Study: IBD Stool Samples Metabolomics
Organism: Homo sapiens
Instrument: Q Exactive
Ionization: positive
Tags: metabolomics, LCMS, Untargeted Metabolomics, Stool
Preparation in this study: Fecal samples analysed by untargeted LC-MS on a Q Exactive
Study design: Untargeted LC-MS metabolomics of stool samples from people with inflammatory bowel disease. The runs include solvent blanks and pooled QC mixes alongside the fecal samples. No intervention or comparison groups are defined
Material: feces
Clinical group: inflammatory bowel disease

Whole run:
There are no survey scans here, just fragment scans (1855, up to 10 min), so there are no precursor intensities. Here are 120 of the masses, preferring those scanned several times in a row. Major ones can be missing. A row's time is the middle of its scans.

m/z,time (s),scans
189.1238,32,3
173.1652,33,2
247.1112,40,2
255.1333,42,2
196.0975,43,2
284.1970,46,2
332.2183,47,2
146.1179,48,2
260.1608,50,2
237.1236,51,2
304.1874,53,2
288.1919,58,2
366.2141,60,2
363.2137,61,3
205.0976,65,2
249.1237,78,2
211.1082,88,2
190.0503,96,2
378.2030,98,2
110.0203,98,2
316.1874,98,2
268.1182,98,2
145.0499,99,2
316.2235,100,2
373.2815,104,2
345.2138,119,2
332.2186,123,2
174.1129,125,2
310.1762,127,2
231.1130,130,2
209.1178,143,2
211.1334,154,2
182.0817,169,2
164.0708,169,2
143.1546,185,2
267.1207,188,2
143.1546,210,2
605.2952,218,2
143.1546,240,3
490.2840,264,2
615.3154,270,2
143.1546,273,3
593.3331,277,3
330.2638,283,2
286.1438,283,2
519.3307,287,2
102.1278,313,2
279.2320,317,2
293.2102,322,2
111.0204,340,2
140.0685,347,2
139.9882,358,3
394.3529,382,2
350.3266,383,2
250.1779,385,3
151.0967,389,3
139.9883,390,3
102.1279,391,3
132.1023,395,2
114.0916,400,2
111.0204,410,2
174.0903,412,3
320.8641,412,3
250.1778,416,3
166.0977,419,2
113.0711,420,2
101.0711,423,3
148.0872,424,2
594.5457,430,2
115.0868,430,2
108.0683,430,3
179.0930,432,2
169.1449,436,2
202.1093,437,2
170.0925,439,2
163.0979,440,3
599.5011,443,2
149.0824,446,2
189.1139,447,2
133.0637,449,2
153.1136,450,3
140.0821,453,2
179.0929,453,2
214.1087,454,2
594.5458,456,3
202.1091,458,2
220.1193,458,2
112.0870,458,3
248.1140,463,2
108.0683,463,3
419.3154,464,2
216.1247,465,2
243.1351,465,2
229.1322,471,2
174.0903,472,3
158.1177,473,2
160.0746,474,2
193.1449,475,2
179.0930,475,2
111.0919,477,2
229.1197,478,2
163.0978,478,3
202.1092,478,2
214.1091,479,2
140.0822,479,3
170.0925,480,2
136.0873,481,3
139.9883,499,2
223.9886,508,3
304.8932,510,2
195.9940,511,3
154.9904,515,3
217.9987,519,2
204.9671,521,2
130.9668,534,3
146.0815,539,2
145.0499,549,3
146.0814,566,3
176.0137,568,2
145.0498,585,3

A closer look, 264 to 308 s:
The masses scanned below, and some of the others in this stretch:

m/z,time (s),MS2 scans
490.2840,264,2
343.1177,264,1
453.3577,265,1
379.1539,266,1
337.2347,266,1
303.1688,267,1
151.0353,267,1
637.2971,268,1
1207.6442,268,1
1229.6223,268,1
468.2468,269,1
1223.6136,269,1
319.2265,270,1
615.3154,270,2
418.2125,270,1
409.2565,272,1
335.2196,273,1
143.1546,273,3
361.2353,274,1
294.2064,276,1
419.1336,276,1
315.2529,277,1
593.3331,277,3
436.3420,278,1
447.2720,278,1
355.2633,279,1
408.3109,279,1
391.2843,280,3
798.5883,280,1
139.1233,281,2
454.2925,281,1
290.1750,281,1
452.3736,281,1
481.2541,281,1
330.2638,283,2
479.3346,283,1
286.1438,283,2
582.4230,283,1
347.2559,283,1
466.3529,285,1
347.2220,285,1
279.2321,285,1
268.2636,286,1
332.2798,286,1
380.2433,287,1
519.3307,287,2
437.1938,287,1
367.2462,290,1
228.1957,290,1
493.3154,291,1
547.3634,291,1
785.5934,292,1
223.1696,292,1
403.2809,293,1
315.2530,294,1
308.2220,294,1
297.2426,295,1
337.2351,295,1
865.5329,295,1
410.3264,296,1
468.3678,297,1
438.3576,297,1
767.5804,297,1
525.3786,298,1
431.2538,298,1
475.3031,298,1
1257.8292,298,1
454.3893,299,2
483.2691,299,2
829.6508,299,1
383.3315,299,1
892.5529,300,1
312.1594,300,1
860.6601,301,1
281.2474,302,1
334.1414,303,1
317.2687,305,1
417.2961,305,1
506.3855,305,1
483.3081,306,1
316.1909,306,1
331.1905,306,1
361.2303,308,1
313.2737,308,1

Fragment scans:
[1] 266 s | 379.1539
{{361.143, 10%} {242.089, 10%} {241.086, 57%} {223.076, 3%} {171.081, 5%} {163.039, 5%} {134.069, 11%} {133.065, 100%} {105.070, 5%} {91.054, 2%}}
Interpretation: C23H23O5+; most likely C23H22O5 as [M+H]+. No structure assigned.
Assigned peaks:
105.070 C8H9+
133.065 C9H9O+
163.039 C9H7O3+
171.081 C12H11O+
241.086 C15H13O3+
361.143 C23H21O4+ (H2O lost)

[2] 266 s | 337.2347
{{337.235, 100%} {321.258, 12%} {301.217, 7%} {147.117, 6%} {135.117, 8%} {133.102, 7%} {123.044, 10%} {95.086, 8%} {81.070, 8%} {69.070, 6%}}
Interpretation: Best ion formula, uncertain: C18H34NaO4+. This ion alone may not settle the call.
Assigned peaks:
69.070 C5H9+
81.070 C6H9+
95.086 C7H11+
123.044 C7H7O2+
133.102 C10H13+
135.117 C10H15+
147.117 C11H15+
337.235 C18H34NaO4+ precursor

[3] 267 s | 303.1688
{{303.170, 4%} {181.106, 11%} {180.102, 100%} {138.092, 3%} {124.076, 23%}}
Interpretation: C17H23N2O3+; most likely C17H22N2O3 as [M+H]+. No structure assigned.
Assigned peaks:
124.076 C7H10NO+
180.102 C10H14NO2+
303.170 C17H23N2O3+ precursor

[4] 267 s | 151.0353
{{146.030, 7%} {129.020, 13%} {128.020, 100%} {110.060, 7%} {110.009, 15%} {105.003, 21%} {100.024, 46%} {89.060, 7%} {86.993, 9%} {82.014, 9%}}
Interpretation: Reads as magnesium adduct ion (MgC5H7N2O2+).

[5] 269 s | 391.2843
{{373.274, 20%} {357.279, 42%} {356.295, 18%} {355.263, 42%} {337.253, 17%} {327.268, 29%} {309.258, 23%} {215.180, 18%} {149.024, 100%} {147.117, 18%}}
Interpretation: Composition C24H39O4+; not identified further.
Assigned peaks:
147.117 C11H15+
149.024 C8H5O3+
215.180 C16H23+
309.258 C23H33+
327.268 C23H35O+ (CH2O2 + H2O lost)
337.253 C24H33O+ (3 H2O lost)
355.263 C24H35O2+ (2 H2O lost)
373.274 C24H37O3+ (H2O lost)

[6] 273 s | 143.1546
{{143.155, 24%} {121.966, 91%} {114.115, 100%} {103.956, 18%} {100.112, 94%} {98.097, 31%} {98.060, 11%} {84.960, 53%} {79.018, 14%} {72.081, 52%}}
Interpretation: Best ion formula, uncertain: C8H19N2+.
Assigned peaks:
72.081 C4H10N+ (C4H9N lost)
98.097 C6H12N+ (C2H7N lost)
100.112 C6H14N+ (C2H5N lost)
143.155 C8H19N2+ precursor

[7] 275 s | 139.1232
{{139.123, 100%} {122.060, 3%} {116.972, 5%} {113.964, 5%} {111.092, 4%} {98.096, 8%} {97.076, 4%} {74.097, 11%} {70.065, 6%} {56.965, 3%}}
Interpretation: Best ion formula, uncertain: C8H15N2+. This scan alone may not settle the call.

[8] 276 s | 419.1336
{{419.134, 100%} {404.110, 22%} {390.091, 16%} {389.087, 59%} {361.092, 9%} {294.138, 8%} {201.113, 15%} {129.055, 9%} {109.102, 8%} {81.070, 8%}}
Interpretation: [M+H]+ of C21H22O9; probably COc1ccc(-c2oc3c(OC)c(OC)c(OC)c(O)c3c(=O)c2OC)cc1OC or a near isomer. Class: Flavonoids.
Assigned peaks:
81.070 C6H9+
109.102 C8H13+
129.055 C6H9O3+
201.113 C10H17O4+
361.092 C18H17O8+ (C3H6O lost)
389.087 C19H17O9+ (C2H6 lost)
404.110 C20H20O9+•
419.134 C21H23O9+ precursor
Structure candidates for C21H22O9 [M+H]+, most likely first:
20% COc1ccc(-c2oc3c(OC)c(OC)c(OC)c(O)c3c(=O)c2OC)cc1OC
6% Natsudaidain, COc1ccc(-c2oc3c(OC)c(OC)c(OC)c(OC)c3c(=O)c2O)cc1OC
4% 8-Hydroxy-3,5,7,3',4',5'-hexamethoxyflavone, COc1cc(-c2oc3c(O)c(OC)cc(OC)c3c(=O)c2OC)cc(OC)c1OC
3% 7-Hydroxy-3,3',4',5,6,8-hexamethoxyflavone, COc1ccc(-c2oc3c(OC)c(O)c(OC)c(OC)c3c(=O)c2OC)cc1OC
67% none of these

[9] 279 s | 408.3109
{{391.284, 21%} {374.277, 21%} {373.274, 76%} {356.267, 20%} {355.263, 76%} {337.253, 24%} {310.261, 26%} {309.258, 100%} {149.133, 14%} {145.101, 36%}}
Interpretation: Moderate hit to 12-Ketolithocholic acid, C1(C(C)CCC(=O)O)CCC2C3CCC4CC(O)CCC4(C)C3CC(=O)C12C; C24H38O4 as [M+NH4]+. The formula is firmer than the structure. Belongs to Lipids and lipid-like molecules / Steroids and steroid derivatives.
Assigned peaks:
145.101 C11H13+
149.133 C11H17+
309.258 C23H33+
337.253 C24H33O+
355.263 C24H35O2+ (2 H2O + NH3 lost)
373.274 C24H37O3+ (H2O + NH3 lost)
391.284 C24H39O4+ (NH3 lost)

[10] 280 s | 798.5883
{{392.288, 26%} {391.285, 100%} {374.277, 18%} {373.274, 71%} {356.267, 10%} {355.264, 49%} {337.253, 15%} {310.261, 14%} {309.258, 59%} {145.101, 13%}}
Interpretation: Elutes with scan 9, and the two masses fit one molecule, C24H38O4, as [M+NH4]+ there and [2M+NH4]+ here. The ion is then C48H80NO8+.
Assigned peaks:
145.101 C11H13+
309.258 C23H33+
337.253 C24H33O+
355.264 C24H35O2+
373.274 C24H37O3+
391.285 C24H39O4+

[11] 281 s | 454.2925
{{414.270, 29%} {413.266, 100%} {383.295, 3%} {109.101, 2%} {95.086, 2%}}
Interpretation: Ranked ion formulas (unconfirmed): C21H45NO7P+ 0.10.

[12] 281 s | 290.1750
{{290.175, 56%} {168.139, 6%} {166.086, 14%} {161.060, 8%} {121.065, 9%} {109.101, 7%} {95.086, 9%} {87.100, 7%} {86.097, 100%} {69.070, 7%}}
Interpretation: Composition C17H24NO3+; not identified further.
Assigned peaks:
69.070 C5H9+
86.097 C5H12N+
95.086 C7H11+
109.101 C8H13+
121.065 C8H9O+
161.060 C10H9O2+
166.086 C9H12NO2+
168.139 C10H18NO+
290.175 C17H24NO3+ precursor

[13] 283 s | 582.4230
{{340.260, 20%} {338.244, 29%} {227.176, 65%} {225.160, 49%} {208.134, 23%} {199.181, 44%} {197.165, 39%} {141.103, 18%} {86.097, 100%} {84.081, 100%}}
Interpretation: C30H56N5O6+; most likely C30H55N5O6 as [M+H]+. No structure assigned. Class: Carboxylic acids and derivatives.
Assigned peaks:
84.081 C5H10N+
86.097 C5H12N+
141.103 C7H13N2O+
197.165 C11H21N2O+
199.181 C11H23N2O+
208.134 C12H18NO2+
225.160 C12H21N2O2+
227.176 C12H23N2O2+
338.244 C18H32N3O3+
340.260 C18H34N3O3+

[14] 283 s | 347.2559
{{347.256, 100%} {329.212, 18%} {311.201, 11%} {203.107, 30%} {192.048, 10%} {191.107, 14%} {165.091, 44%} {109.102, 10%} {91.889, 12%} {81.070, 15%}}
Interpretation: Low-mass fragments fit 109.102 C8H13+, 81.070 C6H9+.

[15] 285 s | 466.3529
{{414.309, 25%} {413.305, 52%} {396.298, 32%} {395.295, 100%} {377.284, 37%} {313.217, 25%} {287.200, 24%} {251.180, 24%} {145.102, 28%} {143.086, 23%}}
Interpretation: Level 3: related to the [M+NH4]+ ion of trihydroxycholestanoic acid, CC(CCCC(C)C1CCC2C3C(O)CC4CC(O)CCC4(C)C3CC(O)C12C)C(=O)O, with -H2 (-2.0157 Da). Formula C27H44O5, [M+NH4]+. The scaffold is a hypothesis.
Assigned peaks:
143.086 C11H11+
145.102 C11H13+
251.180 C19H23+
377.284 C27H37O+
395.295 C27H39O2+
413.305 C27H41O3+ (2 H2O + NH3 lost)

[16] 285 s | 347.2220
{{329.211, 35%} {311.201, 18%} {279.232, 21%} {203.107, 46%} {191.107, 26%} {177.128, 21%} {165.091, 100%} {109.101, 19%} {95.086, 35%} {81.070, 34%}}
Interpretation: Composition C21H31O4+; not identified further.
Assigned peaks:
81.070 C6H9+
95.086 C7H11+
109.101 C8H13+
165.091 C10H13O2+
177.128 C12H17O+
191.107 C12H15O2+
203.107 C13H15O2+
311.201 C21H27O2+ (2 H2O lost)
329.211 C21H29O3+ (H2O lost)

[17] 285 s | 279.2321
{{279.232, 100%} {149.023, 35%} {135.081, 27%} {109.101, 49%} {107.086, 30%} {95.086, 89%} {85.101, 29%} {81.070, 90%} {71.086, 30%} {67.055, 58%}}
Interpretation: Composition C18H31O2+; not identified further. Class: Fatty Acyls.
Assigned peaks:
67.055 C5H7+
71.086 C5H11+
81.070 C6H9+
85.101 C6H13+
95.086 C7H11+
107.086 C8H11+
109.101 C8H13+
135.081 C9H11O+
279.232 C18H31O2+ precursor

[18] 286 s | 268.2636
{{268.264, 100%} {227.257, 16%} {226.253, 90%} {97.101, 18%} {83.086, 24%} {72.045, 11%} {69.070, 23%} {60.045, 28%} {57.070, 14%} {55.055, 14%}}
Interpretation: Composition C17H34NO+; not identified further.
Assigned peaks:
55.055 C4H7+
57.070 C4H9+
60.045 C2H6NO+
69.070 C5H9+
72.045 C3H6NO+
83.086 C6H11+
97.101 C7H13+
226.253 C15H32N+ (C2H2O lost)
268.264 C17H34NO+ precursor

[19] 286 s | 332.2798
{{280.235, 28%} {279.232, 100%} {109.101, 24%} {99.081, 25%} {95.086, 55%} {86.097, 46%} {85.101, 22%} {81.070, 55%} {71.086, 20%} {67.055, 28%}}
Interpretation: Composition C18H38NO4+; not identified further.
Assigned peaks:
67.055 C5H7+
71.086 C5H11+
81.070 C6H9+
85.101 C6H13+
95.086 C7H11+
99.081 C6H11O+
109.101 C8H13+
279.232 C18H31O2+ (2 H2O + NH3 lost)

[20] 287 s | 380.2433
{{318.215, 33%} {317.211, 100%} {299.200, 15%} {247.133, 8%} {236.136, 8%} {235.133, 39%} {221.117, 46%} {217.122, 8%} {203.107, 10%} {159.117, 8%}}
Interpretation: C21H34NO5+; most likely C21H30O5 as [M+NH4]+. No structure assigned. Class: Prenol lipids.
Assigned peaks:
159.117 C12H15+
203.107 C13H15O2+
217.122 C14H17O2+
221.117 C13H17O3+
235.133 C14H19O3+
247.133 C15H19O3+
317.211 C20H29O3+ (CH5NO2 lost)

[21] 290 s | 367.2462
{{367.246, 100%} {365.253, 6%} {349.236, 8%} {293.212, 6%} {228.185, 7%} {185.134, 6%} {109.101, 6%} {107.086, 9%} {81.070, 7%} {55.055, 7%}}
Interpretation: Tentatively bempedoic acid, CC(C)(CCCCCC(O)CCCCCC(C)(C)C(=O)O)C(=O)O or a related isomer (C19H36O5, [M+Na]+). Class: Fatty Acyls. This scan alone may not settle the call.
Assigned peaks:
55.055 C4H7+
81.070 C6H9+
107.086 C8H11+
109.101 C8H13+
185.134 C14H17+
293.212 C18H29O3+
349.236 C19H34NaO4+ (H2O lost)
367.246 C19H36NaO5+ precursor

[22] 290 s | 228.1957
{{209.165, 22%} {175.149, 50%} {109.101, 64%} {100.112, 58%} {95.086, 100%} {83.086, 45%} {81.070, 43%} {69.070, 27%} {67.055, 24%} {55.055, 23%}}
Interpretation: Composition C13H26NO2+; not identified further.
Assigned peaks:
55.055 C4H7+
67.055 C5H7+
69.070 C5H9+
81.070 C6H9+
83.086 C6H11+
95.086 C7H11+
100.112 C6H14N+
109.101 C8H13+
175.149 C13H19+ (2 H2O + NH3 lost)

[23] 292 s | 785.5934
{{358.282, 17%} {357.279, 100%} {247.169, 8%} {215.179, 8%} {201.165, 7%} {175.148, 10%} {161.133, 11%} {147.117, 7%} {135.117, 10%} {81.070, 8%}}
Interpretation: Composition C48H81O8+; not identified further. Class: Steroids and steroid derivatives.
Assigned peaks:
81.070 C6H9+
135.117 C10H15+
147.117 C11H15+
161.133 C12H17+
175.148 C13H19+
201.165 C15H21+
215.179 C16H23+
247.169 C16H23O2+
357.279 C24H37O2+
Structure candidates for C24H40O4 [2M+H]+, most likely first:
26% ChenoDeoxyCholic acid, CC(CCC(=O)O)C1CCC2C3C(O)CC4CC(O)CCC4(C)C3CCC12C
20% Hyodeoxycholic acid, CC(CCC(=O)O)C1CCC2C3CC(O)C4CC(O)CCC4(C)C3CCC12C
6% 1beta,3alpha-Dihydroxy-5beta-cholan-24-oic Acid, CC(CCC(=O)O)C1CCC2C3CCC4CC(O)CC(O)C4(C)C3CCC12C
5% CC(CCC(=O)O)C1CCC2C3CCC4CC(O)CCC4(C)C3C(O)CC12C
43% none of these

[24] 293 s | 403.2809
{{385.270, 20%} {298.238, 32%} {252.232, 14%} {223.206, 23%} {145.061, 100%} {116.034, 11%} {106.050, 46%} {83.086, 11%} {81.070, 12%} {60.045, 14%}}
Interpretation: C20H39N2O6+; most likely C20H38N2O6 as [M+H]+. No structure assigned. Class: Carboxylic acids and derivatives.
Assigned peaks:
60.045 C2H6NO+
81.070 C6H9+
83.086 C6H11+
106.050 C3H8NO3+
116.034 C4H6NO3+
145.061 C5H9N2O3+
223.206 C15H27O+
252.232 C16H30NO+
298.238 C17H32NO3+
385.270 C20H37N2O5+ (H2O lost)
Structure candidates for C20H38N2O6 [M+H]+, most likely first:
12% CC(C)CCCCCCCCCC(O)CC(=O)NCC(=O)NC(CO)C(=O)O (in silico)
6% CCCCCCCCCCCCC(O)CC(=O)NCC(=O)NC(CO)C(=O)O (in silico)
82% none of these

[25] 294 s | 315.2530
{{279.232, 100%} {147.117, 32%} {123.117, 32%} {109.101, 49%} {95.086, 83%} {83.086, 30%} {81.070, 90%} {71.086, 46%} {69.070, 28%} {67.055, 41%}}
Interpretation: A weak lead: FA 18:1;O2, C18H34O4, [M+H]+.
Assigned peaks:
67.055 C5H7+
69.070 C5H9+
71.086 C5H11+
81.070 C6H9+
83.086 C6H11+
95.086 C7H11+
109.101 C8H13+
123.117 C9H15+
147.117 C11H15+
279.232 C18H31O2+ (2 H2O lost)

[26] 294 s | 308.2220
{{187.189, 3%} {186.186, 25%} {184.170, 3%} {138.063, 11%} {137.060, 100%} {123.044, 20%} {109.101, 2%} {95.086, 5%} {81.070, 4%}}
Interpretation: Composition C18H30NO3+; not identified further. Class: Phenols.
Assigned peaks:
81.070 C6H9+
95.086 C7H11+
123.044 C7H7O2+
137.060 C8H9O2+
186.186 C11H24NO+

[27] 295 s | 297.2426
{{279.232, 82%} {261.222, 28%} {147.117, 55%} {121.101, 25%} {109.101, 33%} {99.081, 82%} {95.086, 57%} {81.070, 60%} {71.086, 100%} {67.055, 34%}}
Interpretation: Comes out with scan 25, and together they fit one molecule, C18H34O4, as [M+H]+ there and [M+H-H2O]+ here. The ion is then C18H33O3+.
Assigned peaks:
67.055 C5H7+
71.086 C5H11+
81.070 C6H9+
95.086 C7H11+
99.081 C6H11O+
109.101 C8H13+
121.101 C9H13+
147.117 C11H15+
261.222 C18H29O+ (2 H2O lost)
279.232 C18H31O2+ (H2O lost)

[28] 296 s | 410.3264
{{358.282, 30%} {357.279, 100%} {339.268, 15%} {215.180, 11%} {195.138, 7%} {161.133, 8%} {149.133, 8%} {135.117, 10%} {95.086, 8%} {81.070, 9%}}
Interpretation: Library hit: Deoxycholic acid; C24H40O4; [M+NH4]+; CC(CCC(=O)O)C1CCC2C3CCC4CC(O)CCC4(C)C3CC(O)C12C. Alternative with the same formula: ChenoDeoxyCholic acid (CC(CCC(=O)O)C1CCC2C3C(O)CC4CC(O)CCC4(C)C3CCC12C). Class: Lipids and lipid-like molecules / Steroids and steroid derivatives.
Assigned peaks:
81.070 C6H9+
95.086 C7H11+
135.117 C10H15+
149.133 C11H17+
161.133 C12H17+
195.138 C12H19O2+
215.180 C16H23+
339.268 C24H35O+
357.279 C24H37O2+ (2 H2O + NH3 lost)

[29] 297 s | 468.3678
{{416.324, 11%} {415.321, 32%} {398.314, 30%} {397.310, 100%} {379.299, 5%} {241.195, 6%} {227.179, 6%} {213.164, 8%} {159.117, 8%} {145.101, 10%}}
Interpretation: Level 2: trihydroxycholestanoic acid | C27H46O5 | [M+NH4]+ | CC(CCCC(C)C1CCC2C3C(O)CC4CC(O)CCC4(C)C3CC(O)C12C)C(=O)O. Compound class: Lipids and lipid-like molecules / Steroids and steroid derivatives.
Assigned peaks:
145.101 C11H13+
159.117 C12H15+
213.164 C16H21+
227.179 C17H23+
241.195 C18H25+
379.299 C27H39O+
397.310 C27H41O2+
415.321 C27H43O3+ (2 H2O + NH3 lost)

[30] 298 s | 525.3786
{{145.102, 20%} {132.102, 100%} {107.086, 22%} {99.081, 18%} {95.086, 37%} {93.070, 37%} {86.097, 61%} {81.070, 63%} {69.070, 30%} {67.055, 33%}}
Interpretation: Low-mass fragments fit 145.102 C11H13+, 132.102 C6H14NO2+, 107.086 C8H11+, 99.081 C6H11O+, 95.086 C7H11+, 93.070 C7H9+, 86.097 C5H12N+, 81.070 C6H9+, 69.070 C5H9+, 67.055 C5H7+.

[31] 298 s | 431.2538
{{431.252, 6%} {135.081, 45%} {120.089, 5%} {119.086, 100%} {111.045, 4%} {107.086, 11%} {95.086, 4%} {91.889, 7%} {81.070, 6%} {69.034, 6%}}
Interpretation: Ranked ion formulas (unconfirmed): C24H35N2O5+ 0.30. Low-mass fragments fit 135.081 C9H11O+, 119.086 C9H11+, 107.086 C8H11+, 81.070 C6H9+, 69.034 C4H5O+.

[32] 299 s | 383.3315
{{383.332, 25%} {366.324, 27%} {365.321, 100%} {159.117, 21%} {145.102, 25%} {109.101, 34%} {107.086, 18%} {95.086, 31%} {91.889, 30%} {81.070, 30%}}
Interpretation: Composition C27H43O+; not identified further. Class: Steroids and steroid derivatives.
Assigned peaks:
81.070 C6H9+
95.086 C7H11+
107.086 C8H11+
109.101 C8H13+
145.102 C11H13+
159.117 C12H15+
365.321 C27H41+ (H2O lost)
383.332 C27H43O+ precursor

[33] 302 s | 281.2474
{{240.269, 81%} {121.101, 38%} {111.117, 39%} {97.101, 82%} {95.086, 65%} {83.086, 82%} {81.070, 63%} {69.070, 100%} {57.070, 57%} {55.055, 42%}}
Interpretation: Composition C18H33O2+; not identified further. Class: Fatty Acyls.
Assigned peaks:
55.055 C4H7+
57.070 C4H9+
69.070 C5H9+
81.070 C6H9+
83.086 C6H11+
95.086 C7H11+
97.101 C7H13+
111.117 C8H15+
121.101 C9H13+

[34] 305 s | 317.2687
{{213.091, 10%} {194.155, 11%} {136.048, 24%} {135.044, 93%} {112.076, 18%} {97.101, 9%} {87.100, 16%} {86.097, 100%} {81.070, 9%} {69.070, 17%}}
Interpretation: Low-mass fragments fit 112.076 C6H10NO+, 97.101 C7H13+, 86.097 C5H12N+, 81.070 C6H9+, 69.070 C5H9+.

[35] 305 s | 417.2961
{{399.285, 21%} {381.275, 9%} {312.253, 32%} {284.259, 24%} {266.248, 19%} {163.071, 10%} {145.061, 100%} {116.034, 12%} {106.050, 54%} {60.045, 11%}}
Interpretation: C21H41N2O6+; most likely C21H40N2O6 as [M+H]+. No structure assigned. Class: Carboxylic acids and derivatives.
Assigned peaks:
60.045 C2H6NO+
106.050 C3H8NO3+
116.034 C4H6NO3+
145.061 C5H9N2O3+
163.071 C5H11N2O4+
266.248 C17H32NO+
284.259 C17H34NO2+
312.253 C18H34NO3+
381.275 C21H37N2O4+ (2 H2O lost)
399.285 C21H39N2O5+ (H2O lost)
Structure candidates for C21H40N2O6 [M+H]+, most likely first:
15% CCCCCCCCCCCCCC(O)CC(=O)NCC(=O)NC(CO)C(=O)O (in silico)
6% CC(C)CCCCCCCCCCC(O)CC(=O)NCC(=O)NC(CO)C(=O)O (in silico)
79% none of these

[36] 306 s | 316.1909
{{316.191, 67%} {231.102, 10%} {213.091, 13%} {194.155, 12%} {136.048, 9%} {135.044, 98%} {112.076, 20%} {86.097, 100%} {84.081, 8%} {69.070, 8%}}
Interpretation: [M+H]+ of C19H25NO3. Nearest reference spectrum piperettine, O=C(CCCCC=Cc1ccc2c(c1)OCO2)N1CCCCC1; the fit is partial, so an isomer is as likely. Compound class: Organoheterocyclic compounds > Benzodioxoles.
Assigned peaks:
84.081 C5H10N+
86.097 C5H12N+
112.076 C6H10NO+
135.044 C8H7O2+
194.155 C12H20NO+
213.091 C14H13O2+
231.102 C14H15O3+ (C5H11N lost)
316.191 C19H26NO3+ precursor

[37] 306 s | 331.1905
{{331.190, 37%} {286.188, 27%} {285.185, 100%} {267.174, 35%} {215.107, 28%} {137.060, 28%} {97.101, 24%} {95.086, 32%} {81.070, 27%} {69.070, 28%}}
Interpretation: Composition C20H27O4+; not identified further.
Assigned peaks:
69.070 C5H9+
81.070 C6H9+
95.086 C7H11+
97.101 C7H13+
137.060 C8H9O2+
215.107 C14H15O2+
267.174 C19H23O+ (CH2O2 + H2O lost)
285.185 C19H25O2+ (CH2O2 lost)
331.190 C20H27O4+ precursor

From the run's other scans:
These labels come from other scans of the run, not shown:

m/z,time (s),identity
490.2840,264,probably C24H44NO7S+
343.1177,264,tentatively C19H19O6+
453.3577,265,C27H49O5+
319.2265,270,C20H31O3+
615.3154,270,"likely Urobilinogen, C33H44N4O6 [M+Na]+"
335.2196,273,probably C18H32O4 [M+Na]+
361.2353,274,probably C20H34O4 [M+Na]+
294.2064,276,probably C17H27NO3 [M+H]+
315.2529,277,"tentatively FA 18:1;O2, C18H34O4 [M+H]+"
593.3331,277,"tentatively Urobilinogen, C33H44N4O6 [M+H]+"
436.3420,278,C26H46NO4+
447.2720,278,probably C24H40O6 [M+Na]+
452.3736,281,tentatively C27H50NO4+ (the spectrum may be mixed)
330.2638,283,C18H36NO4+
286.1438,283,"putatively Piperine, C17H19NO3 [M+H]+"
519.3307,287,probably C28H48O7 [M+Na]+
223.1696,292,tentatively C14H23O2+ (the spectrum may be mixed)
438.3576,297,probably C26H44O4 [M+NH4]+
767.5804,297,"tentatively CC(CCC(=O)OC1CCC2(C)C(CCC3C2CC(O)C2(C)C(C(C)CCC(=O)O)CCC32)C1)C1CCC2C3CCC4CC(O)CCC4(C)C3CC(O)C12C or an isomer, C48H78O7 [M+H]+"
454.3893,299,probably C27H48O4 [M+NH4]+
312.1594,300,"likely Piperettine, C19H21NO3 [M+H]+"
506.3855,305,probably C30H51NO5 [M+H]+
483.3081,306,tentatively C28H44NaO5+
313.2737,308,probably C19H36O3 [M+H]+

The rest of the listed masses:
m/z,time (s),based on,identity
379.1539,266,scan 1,probably C23H22O5 [M+H]+
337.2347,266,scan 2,tentatively C18H34NaO4+
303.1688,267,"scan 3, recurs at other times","probably C17H22N2O3 [M+H]+ (perhaps background, or a peak's tail)"
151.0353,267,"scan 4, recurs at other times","probably a magnesium adduct ion (perhaps background, or a peak's tail)"
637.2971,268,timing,probably [M+2Na-H]+ of the molecule that gives 615.3154 (likely Urobilinogen)
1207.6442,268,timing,probably [2M+Na]+ of the molecule that gives 615.3154 (likely Urobilinogen)
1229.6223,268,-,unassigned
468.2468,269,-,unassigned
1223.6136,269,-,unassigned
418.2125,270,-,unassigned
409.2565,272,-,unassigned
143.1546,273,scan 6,tentatively C8H19N2+
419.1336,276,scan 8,"likely COc1ccc(-c2oc3c(OC)c(OC)c(OC)c(O)c3c(=O)c2OC)cc1OC or an isomer, C21H22O9 [M+H]+"
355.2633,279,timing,probably [M+H-2H2O]+ of the molecule that gives 408.3109 (tentatively 12-Ketolithocholic acid or an isomer)
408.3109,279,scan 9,"tentatively 12-Ketolithocholic acid or an isomer, C24H38O4 [M+NH4]+"
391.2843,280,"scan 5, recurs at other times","C24H39O4+ (perhaps background, or a peak's tail)"
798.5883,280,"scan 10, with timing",probably [2M+NH4]+ of the molecule that gives 408.3109 (tentatively 12-Ketolithocholic acid or an isomer)
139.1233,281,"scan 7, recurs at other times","tentatively C8H15N2+ (perhaps background, or a peak's tail)"
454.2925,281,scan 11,unassigned
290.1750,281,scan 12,C17H24NO3+
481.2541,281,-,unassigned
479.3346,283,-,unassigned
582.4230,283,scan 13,probably C30H55N5O6 [M+H]+
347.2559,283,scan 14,unassigned
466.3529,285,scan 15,probably C27H44O5 [M+NH4]+
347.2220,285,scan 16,C21H31O4+
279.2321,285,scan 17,C18H31O2+
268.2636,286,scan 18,C17H34NO+
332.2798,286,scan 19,C18H38NO4+
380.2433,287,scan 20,probably C21H30O5 [M+NH4]+
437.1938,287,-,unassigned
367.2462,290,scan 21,"tentatively bempedoic acid or an isomer, C19H36O5 [M+Na]+"
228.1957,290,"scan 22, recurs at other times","C13H26NO2+ (perhaps background, or a peak's tail)"
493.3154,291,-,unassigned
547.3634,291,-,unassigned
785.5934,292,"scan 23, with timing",probably [2M+H]+ of the molecule that gives 410.3264 (putatively Deoxycholic acid or an isomer)
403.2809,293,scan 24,probably C20H38N2O6 [M+H]+
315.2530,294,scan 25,"tentatively FA 18:1;O2, C18H34O4 [M+H]+"
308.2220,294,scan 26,C18H30NO3+
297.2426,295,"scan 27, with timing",probably [M+H-H2O]+ of the molecule that gives 315.2530 (tentatively FA 18:1;O2)
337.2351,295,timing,probably [M+Na]+ of the molecule that gives 315.2530 (tentatively FA 18:1;O2)
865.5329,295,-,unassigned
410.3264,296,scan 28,"putatively Deoxycholic acid or an isomer, C24H40O4 [M+NH4]+"
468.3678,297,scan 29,"putatively trihydroxycholestanoic acid, C27H46O5 [M+NH4]+"
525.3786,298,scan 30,unassigned
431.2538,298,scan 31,unassigned
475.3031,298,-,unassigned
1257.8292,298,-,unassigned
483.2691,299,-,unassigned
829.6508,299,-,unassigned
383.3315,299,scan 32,C27H43O+
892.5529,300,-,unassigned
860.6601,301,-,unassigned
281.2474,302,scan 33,C18H33O2+
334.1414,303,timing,probably [M+Na]+ of the molecule that gives 312.1594 (likely Piperettine)
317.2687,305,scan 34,unassigned
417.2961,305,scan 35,probably C21H40N2O6 [M+H]+
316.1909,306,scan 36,"tentatively piperettine or an isomer, C19H25NO3 [M+H]+"
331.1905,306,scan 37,C20H27O4+
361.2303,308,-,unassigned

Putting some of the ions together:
- At 270 s, 3 masses probably come from one molecule, likely Urobilinogen (C33H44N4O6): 615.3154 [M+Na]+, 637.2971 [M+2Na-H]+ and 1207.6442 [2M+Na]+.
- At 279 s, 3 masses probably come from one molecule, tentatively 12-Ketolithocholic acid or an isomer (C24H38O4): 408.3109 [M+NH4]+, 355.2633 [M+H-2H2O]+ and 798.5883 [2M+NH4]+.
- At 294 s, 3 masses probably come from one molecule, tentatively FA 18:1;O2 (C18H34O4): 315.2530 [M+H]+, 337.2351 [M+Na]+ and 297.2426 [M+H-H2O]+.
- At 296 s, 2 masses probably come from one molecule, putatively Deoxycholic acid or an isomer (C24H40O4): 410.3264 [M+NH4]+ and 785.5934 [2M+H]+.
- At 300 s, 2 masses probably come from one molecule, likely Piperettine (C19H21NO3): 312.1594 [M+H]+ and 334.1414 [M+Na]+.